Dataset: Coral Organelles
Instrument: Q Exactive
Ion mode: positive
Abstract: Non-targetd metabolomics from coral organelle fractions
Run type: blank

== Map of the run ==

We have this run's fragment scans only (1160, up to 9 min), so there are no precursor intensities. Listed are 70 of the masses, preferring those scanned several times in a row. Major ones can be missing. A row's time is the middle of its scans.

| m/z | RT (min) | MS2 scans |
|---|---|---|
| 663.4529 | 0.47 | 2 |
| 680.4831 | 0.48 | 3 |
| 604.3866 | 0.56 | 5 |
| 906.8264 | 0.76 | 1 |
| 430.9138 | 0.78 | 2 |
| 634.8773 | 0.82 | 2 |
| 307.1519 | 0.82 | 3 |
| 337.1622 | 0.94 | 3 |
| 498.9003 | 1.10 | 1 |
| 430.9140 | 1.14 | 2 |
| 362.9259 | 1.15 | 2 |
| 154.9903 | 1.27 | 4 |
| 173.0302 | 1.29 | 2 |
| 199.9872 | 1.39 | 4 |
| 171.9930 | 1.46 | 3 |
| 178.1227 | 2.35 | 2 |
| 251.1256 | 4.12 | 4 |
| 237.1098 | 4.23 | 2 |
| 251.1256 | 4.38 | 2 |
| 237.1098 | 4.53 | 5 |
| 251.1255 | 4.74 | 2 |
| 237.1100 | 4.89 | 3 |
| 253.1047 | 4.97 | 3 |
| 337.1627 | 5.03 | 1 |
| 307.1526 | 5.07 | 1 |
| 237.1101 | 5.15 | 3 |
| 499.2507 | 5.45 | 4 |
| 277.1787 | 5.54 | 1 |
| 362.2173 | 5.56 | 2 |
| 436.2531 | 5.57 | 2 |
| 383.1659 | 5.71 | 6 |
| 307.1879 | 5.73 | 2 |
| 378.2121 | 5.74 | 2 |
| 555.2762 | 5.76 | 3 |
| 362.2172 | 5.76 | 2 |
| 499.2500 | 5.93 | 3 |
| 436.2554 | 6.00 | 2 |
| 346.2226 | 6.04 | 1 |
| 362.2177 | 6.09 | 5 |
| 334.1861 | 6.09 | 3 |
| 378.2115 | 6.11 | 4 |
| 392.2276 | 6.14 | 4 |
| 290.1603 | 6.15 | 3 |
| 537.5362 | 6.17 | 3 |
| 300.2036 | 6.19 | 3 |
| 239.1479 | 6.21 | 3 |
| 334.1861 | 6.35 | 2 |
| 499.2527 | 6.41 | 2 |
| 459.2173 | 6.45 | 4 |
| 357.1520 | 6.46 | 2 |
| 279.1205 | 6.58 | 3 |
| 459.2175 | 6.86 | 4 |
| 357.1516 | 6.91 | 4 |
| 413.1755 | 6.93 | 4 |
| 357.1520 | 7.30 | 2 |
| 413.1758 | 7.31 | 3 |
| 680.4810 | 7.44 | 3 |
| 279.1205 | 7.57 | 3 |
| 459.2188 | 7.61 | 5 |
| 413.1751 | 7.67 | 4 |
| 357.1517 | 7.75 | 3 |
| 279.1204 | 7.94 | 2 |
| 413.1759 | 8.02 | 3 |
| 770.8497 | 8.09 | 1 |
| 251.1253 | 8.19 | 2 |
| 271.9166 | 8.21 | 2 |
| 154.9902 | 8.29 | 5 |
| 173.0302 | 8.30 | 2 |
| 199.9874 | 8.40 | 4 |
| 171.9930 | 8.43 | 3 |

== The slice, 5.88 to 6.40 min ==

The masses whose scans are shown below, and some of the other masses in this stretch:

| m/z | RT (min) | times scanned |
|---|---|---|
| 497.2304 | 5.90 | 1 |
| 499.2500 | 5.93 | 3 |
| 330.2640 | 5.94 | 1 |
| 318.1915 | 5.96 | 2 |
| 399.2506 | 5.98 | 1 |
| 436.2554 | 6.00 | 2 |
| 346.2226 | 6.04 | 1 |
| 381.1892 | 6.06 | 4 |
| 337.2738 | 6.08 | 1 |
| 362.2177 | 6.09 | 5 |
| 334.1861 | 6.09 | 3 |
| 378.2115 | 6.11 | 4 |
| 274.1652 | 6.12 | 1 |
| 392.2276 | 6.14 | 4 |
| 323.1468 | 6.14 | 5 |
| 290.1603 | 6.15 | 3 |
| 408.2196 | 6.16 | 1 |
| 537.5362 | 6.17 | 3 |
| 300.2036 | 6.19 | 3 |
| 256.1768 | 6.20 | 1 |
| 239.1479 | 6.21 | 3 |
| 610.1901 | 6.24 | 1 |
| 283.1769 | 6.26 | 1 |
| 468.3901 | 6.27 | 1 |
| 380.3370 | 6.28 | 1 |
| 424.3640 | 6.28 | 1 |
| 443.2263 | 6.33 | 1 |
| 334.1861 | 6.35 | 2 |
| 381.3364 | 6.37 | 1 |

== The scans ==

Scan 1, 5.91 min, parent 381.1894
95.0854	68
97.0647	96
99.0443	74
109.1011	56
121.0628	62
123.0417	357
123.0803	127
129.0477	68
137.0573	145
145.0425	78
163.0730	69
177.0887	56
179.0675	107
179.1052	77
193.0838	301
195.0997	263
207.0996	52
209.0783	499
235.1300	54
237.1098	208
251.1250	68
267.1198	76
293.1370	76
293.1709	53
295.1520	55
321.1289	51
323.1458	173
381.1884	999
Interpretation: Ion C18H30NaO7+, likely [M+Na]+ of C18H30O7; structure open. Estimated probability 0.94.
Annotated peaks:
95.0854: C7H11+
97.0647: C6H9O+
99.0443: C5H7O2+
109.1011: C8H13+
163.0730: C8H12NaO2+
177.0887: C9H14NaO2+
179.1052: C9H16NaO2+
207.0996: C10H16NaO3+
235.1300: C12H20NaO3+
251.1250: C12H20NaO4+
267.1198: C12H20NaO5+
293.1370: C14H22NaO5+
295.1520: C14H24NaO5+
323.1458: C15H24NaO6+
381.1884: precursor

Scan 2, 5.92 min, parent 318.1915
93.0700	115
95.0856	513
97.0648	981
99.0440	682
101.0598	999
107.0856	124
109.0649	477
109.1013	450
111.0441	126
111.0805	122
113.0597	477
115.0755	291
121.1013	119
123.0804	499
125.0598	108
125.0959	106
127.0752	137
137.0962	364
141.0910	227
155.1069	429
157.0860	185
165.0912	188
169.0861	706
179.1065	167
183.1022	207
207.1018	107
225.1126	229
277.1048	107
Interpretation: Composition C15H28NO6+; not identified further. Estimated probability 0.94.
Annotated peaks:
93.0700: C7H9+
95.0856: C7H11+
97.0648: C6H9O+
99.0440: C5H7O2+
101.0598: C5H9O2+
107.0856: C8H11+
109.0649: C7H9O+
109.1013: C8H13+
111.0441: C6H7O2+
111.0805: C7H11O+
113.0597: C6H9O2+
115.0755: C6H11O2+
121.1013: C9H13+
125.0598: C7H9O2+
125.0959: C8H13O+
127.0752: C7H11O2+
137.0962: C9H13O+
141.0910: C8H13O2+
155.1069: C9H15O2+
157.0860: C8H13O3+
165.0912: C10H13O2+
169.0861: C9H13O3+
183.1022: C10H15O3+
207.1018: C12H15O3+
225.1126: C12H17O4+

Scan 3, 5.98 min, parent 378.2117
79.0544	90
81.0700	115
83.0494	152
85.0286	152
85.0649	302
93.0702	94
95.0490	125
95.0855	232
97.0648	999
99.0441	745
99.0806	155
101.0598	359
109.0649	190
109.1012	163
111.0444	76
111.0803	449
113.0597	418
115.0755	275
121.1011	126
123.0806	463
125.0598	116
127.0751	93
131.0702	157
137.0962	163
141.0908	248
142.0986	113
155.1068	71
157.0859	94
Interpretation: Composition C17H32NO8+; not identified further. Estimated probability 0.95.
Ranked candidates for C17H28O8 [M+NH4]+:
C(OCC(COCC1CO1)(COCC1CO1)COCC1CO1)C1CO1, p=25%
something else, p=75%
Annotated peaks:
79.0544: C6H7+
81.0700: C6H9+
83.0494: C5H7O+
85.0286: C4H5O2+
85.0649: C5H9O+
93.0702: C7H9+
95.0490: C6H7O+
95.0855: C7H11+
97.0648: C6H9O+
99.0441: C5H7O2+
99.0806: C6H11O+
101.0598: C5H9O2+
109.0649: C7H9O+
109.1012: C8H13+
111.0444: C6H7O2+
111.0803: C7H11O+
113.0597: C6H9O2+
115.0755: C6H11O2+
121.1011: C9H13+
125.0598: C7H9O2+
127.0751: C7H11O2+
131.0702: C6H11O3+
137.0962: C9H13O+
141.0908: C8H13O2+
155.1068: C9H15O2+
157.0859: C8H13O3+

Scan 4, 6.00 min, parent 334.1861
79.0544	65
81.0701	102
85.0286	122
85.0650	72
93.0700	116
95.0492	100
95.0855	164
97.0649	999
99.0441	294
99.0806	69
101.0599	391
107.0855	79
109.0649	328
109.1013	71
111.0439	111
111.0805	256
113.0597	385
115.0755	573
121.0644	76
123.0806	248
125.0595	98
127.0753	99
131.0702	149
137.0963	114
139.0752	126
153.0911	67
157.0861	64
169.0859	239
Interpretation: Ion C15H28NO7+, likely [M+NH4]+ of C15H24O7; structure open. Estimated probability 0.93.
Annotated peaks:
79.0544: C6H7+
81.0701: C6H9+
85.0286: C4H5O2+
85.0650: C5H9O+
93.0700: C7H9+
95.0492: C6H7O+
95.0855: C7H11+
97.0649: C6H9O+
99.0441: C5H7O2+
99.0806: C6H11O+
101.0599: C5H9O2+
107.0855: C8H11+
109.0649: C7H9O+
109.1013: C8H13+
111.0439: C6H7O2+
111.0805: C7H11O+
113.0597: C6H9O2+
115.0755: C6H11O2+
125.0595: C7H9O2+
127.0753: C7H11O2+
131.0702: C6H11O3+
137.0963: C9H13O+
139.0752: C8H11O2+
153.0911: C9H13O2+
157.0861: C8H13O3+
169.0859: C9H13O3+

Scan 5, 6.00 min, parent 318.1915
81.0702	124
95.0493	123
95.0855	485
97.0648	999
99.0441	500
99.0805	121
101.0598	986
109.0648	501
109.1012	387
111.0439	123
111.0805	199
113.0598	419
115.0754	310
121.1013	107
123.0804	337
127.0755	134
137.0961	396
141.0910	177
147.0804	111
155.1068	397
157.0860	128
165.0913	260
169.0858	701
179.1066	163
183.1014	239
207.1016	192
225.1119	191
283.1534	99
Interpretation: Composition C15H28NO6+; not identified further. Estimated probability 0.94.
Annotated peaks:
81.0702: C6H9+
95.0493: C6H7O+
95.0855: C7H11+
97.0648: C6H9O+
99.0441: C5H7O2+
99.0805: C6H11O+
101.0598: C5H9O2+
109.0648: C7H9O+
109.1012: C8H13+
111.0439: C6H7O2+
111.0805: C7H11O+
113.0598: C6H9O2+
115.0754: C6H11O2+
121.1013: C9H13+
127.0755: C7H11O2+
137.0961: C9H13O+
141.0910: C8H13O2+
147.0804: C10H11O+
155.1068: C9H15O2+
157.0860: C8H13O3+
165.0913: C10H13O2+
169.0858: C9H13O3+
183.1014: C10H15O3+
207.1016: C12H15O3+
225.1119: C12H17O4+
283.1534: C15H23O5+

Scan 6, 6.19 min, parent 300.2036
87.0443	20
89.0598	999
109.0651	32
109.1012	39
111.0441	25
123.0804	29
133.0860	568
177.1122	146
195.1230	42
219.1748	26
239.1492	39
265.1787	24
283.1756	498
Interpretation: [M+NH4]+ of C12H26O7: Hexaethylene glycol, OCCOCCOCCOCCOCCOCCO. Estimated probability 0.91. Class: Organooxygen compounds.
Ranked candidates for C12H26O7 [M+NH4]+:
Hexaethylene glycol, OCCOCCOCCOCCOCCOCCO, p=91%
something else, p=9%
Annotated peaks:
89.0598: C4H9O2+ (*CCOCCO)
133.0860: C6H13O3+ (*CCOCCOCCO)
195.1230: C8H19O5+ (*OCCOCCOCCOCCO)
283.1756: C12H27O7+

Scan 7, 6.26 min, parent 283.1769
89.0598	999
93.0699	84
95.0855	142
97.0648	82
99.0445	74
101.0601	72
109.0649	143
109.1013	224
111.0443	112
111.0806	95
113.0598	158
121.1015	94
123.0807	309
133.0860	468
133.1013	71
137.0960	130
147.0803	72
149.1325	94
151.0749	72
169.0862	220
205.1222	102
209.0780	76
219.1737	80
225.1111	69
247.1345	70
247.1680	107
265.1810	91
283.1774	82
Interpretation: Comes out with scan 6, and together they fit one molecule, C12H26O7, as [M+NH4]+ there and [M+H]+ here. Without that clue: Formula candidates: C13H23N4O3+, score 0.74. Top candidate: [M+H]+ of C13H22N4O3. Under C13H23N4O3+: peaks explained: 169.0862 C9H13O3+, 151.0749 C9H11O2+, 149.1325 C11H17+, 147.0803 C10H11O+, 137.0960 C9H13O+, 133.1013 C10H13+, 121.1015 C9H13+, 113.0598 C6H9O2+, 111.0806 C7H11O+, 111.0443 C6H7O2+, 109.1013 C8H13+, 109.0649 C7H9O+, 101.0601 C5H9O2+, 99.0445 C5H7O2+, 97.0648 C6H9O+, 95.0855 C7H11+, 93.0699 C7H9+.

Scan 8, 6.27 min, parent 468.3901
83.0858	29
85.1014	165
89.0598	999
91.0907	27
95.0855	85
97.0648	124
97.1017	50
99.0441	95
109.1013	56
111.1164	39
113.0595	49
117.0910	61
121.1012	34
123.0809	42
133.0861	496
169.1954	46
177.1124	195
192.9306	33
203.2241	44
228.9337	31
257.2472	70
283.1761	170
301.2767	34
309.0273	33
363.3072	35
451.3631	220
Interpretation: Ion C24H54NO7+, likely [M+NH4]+ of C24H50O7; structure open. Estimated probability 0.79. Class: Organooxygen compounds.
Ranked candidates for C24H50O7 [M+NH4]+:
Hexaethylene glycol monododecyl ether, CCCCCCCCCCCCOCCOCCOCCOCCOCCOCCO, p=38%
CCCCCCCCCCC(C)OCCOCCOCCOCCOCCOCCO (in silico), p=5%
something else, p=57%
Annotated peaks:
85.1014: C6H13+
95.0855: C7H11+
97.0648: C6H9O+
97.1017: C7H13+
99.0441: C5H7O2+
109.1013: C8H13+
113.0595: C6H9O2+
117.0910: C6H13O2+
169.1954: C12H25+
257.2472: C16H33O2+
283.1761: C12H27O7+
451.3631: C24H51O7+

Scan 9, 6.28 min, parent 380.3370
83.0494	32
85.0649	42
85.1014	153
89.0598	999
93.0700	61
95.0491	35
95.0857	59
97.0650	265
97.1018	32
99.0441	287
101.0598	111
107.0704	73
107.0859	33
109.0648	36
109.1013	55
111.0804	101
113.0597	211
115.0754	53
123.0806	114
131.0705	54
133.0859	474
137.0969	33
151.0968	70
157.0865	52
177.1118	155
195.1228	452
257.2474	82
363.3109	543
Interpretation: [M+NH4]+ of C20H42O5; probably 3,6,9,12-Tetraoxatetracosan-1-ol, CCCCCCCCCCCCOCCOCCOCCOCCO or a near isomer. Estimated probability 0.78. Class: Organooxygen compounds.
Annotated peaks:
85.0649: C5H9O+
85.1014: C6H13+
93.0700: C7H9+
95.0857: C7H11+
97.0650: C6H9O+
99.0441: C5H7O2+
101.0598: C5H9O2+
107.0704: C4H11O3+
109.1013: C8H13+
111.0804: C7H11O+
113.0597: C6H9O2+
115.0754: C6H11O2+
131.0705: C6H11O3+
151.0968: C6H15O4+
157.0865: C8H13O3+
195.1228: C8H19O5+
363.3109: C20H43O5+

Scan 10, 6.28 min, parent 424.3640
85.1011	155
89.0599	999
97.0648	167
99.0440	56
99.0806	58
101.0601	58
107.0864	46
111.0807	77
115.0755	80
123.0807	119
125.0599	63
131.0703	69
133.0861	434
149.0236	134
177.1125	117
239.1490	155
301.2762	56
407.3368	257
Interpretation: [M+NH4]+ of C22H46O6; probably Laureth-5, CCCCCCCCCCCCOCCOCCOCCOCCOCCO or a near isomer. Estimated probability 0.78. Class: Organooxygen compounds.
Annotated peaks:
85.1011: C6H13+
97.0648: C6H9O+
99.0440: C5H7O2+
99.0806: C6H11O+
101.0601: C5H9O2+
107.0864: C8H11+
111.0807: C7H11O+
115.0755: C6H11O2+
125.0599: C7H9O2+
131.0703: C6H11O3+
239.1490: C10H23O6+
407.3368: C22H47O6+

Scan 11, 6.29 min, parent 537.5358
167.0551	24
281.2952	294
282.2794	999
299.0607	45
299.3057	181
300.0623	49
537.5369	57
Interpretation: [M+H]+ of C34H68N2O2; a weak lead is N-[2-(hexadecanoylamino)ethyl]hexadecanamide, CCCCCCCCCCCCCCCC(=O)NCCNC(=O)CCCCCCCCCCCCCCC or something close to it. Estimated probability 0.61. Class: Fatty Acyls.
Annotated peaks:
281.2952: C18H37N2+
282.2794: C18H36NO+
299.3057: C18H39N2O+
537.5369: precursor

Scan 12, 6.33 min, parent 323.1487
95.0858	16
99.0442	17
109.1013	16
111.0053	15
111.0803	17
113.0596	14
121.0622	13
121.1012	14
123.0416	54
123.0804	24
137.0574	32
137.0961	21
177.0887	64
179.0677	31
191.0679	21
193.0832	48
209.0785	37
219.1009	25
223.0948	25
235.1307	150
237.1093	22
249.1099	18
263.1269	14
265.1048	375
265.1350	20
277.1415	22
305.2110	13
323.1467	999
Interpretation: Ion C15H24NaO6+, likely [M+Na]+ of C15H24O6; structure open. Estimated probability 0.88.
Annotated peaks:
95.0858: C7H11+
99.0442: C5H7O2+
109.1013: C8H13+
111.0053: C3H4NaO3+
111.0803: C7H11O+
137.0961: C9H13O+
177.0887: C9H14NaO2+
191.0679: C9H12NaO3+
219.1009: C13H15O3+
223.0948: C10H16NaO4+
235.1307: C12H20NaO3+
249.1099: C12H18NaO4+
265.1048: C12H18NaO5+
277.1415: C14H22NaO4+
323.1467: precursor

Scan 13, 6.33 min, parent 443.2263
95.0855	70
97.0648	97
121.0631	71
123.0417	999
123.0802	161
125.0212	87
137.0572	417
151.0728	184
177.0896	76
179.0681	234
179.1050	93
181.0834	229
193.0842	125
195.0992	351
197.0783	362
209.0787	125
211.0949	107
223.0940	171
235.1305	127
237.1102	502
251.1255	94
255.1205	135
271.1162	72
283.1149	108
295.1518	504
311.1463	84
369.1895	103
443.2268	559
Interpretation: Ion C20H36NaO9+, likely [M+Na]+ of C20H36O9; structure open. Estimated probability 0.71.
Annotated peaks:
95.0855: C7H11+
97.0648: C6H9O+
125.0212: C4H6NaO3+
151.0728: C7H12NaO2+
177.0896: C9H14NaO2+
179.1050: C9H16NaO2+
197.0783: C8H14NaO4+
211.0949: C9H16NaO4+
223.0940: C10H16NaO4+
235.1305: C12H20NaO3+
251.1255: C12H20NaO4+
255.1205: C11H20NaO5+
271.1162: C11H20NaO6+
283.1149: C12H20NaO6+
295.1518: C14H24NaO5+
311.1463: C14H24NaO6+
369.1895: C17H30NaO7+
443.2268: precursor

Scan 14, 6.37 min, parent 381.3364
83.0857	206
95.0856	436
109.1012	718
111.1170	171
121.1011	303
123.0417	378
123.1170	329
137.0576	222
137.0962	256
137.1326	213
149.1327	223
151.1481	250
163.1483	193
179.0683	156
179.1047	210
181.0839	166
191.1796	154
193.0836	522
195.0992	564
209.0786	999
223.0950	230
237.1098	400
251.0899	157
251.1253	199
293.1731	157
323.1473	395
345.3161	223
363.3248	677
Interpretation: Composition C24H45O3+; not identified further. Estimated probability 0.98.
Annotated peaks:
83.0857: C6H11+
95.0856: C7H11+
109.1012: C8H13+
111.1170: C8H15+
121.1011: C9H13+
123.1170: C9H15+
137.0962: C9H13O+
137.1326: C10H17+
149.1327: C11H17+
151.1481: C11H19+
163.1483: C12H19+
191.1796: C14H23+
345.3161: C24H41O+
363.3248: C24H43O2+

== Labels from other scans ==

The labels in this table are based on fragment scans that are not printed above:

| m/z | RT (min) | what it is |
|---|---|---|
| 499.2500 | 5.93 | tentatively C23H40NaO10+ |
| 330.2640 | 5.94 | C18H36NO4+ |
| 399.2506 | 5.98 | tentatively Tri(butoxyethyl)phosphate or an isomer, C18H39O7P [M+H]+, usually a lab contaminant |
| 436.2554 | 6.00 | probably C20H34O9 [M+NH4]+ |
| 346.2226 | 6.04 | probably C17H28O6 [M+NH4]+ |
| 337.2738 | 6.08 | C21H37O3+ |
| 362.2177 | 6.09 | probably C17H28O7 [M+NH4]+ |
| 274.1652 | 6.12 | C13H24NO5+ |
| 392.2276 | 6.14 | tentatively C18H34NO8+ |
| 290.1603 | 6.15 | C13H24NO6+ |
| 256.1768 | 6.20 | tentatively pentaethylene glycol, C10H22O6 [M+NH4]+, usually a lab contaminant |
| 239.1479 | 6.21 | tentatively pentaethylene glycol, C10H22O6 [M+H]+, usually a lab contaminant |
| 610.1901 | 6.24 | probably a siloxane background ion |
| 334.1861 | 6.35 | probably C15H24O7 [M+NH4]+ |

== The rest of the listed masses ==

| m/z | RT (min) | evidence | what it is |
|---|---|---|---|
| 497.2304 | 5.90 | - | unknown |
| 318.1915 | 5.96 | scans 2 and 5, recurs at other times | C15H28NO6+ (perhaps background, or a peak's tail) |
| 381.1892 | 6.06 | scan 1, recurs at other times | probably C18H30O7 [M+Na]+ (perhaps background, or a peak's tail) |
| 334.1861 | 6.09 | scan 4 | probably C15H24O7 [M+NH4]+ |
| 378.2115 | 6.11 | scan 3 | C17H32NO8+ |
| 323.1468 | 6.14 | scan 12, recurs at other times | probably C15H24O6 [M+Na]+ (perhaps background, or a peak's tail) |
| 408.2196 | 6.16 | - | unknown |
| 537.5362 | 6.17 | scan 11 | tentatively N-[2-(hexadecanoylamino)ethyl]hexadecanamide or an isomer, C34H68N2O2 [M+H]+, usually a lab contaminant |
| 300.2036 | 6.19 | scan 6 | Hexaethylene glycol, C12H26O7 [M+NH4]+, usually a lab contaminant |
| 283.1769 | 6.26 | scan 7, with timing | probably [M+H]+ of the molecule that gives 300.2036 (Hexaethylene glycol), usually a lab contaminant |
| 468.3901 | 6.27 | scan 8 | probably C24H50O7 [M+NH4]+ |
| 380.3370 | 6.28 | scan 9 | likely 3,6,9,12-Tetraoxatetracosan-1-ol or an isomer, C20H42O5 [M+NH4]+, usually a lab contaminant |
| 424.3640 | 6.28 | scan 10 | likely Laureth-5 or an isomer, C22H46O6 [M+NH4]+, usually a lab contaminant |
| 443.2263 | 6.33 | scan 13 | probably C20H36O9 [M+Na]+ |
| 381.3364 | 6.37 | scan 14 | C24H45O3+ |

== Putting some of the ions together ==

- At 6.19 min, 2 masses probably come from one molecule, Hexaethylene glycol (C12H26O7), usually a lab contaminant: 300.2036 [M+NH4]+ and 283.1769 [M+H]+.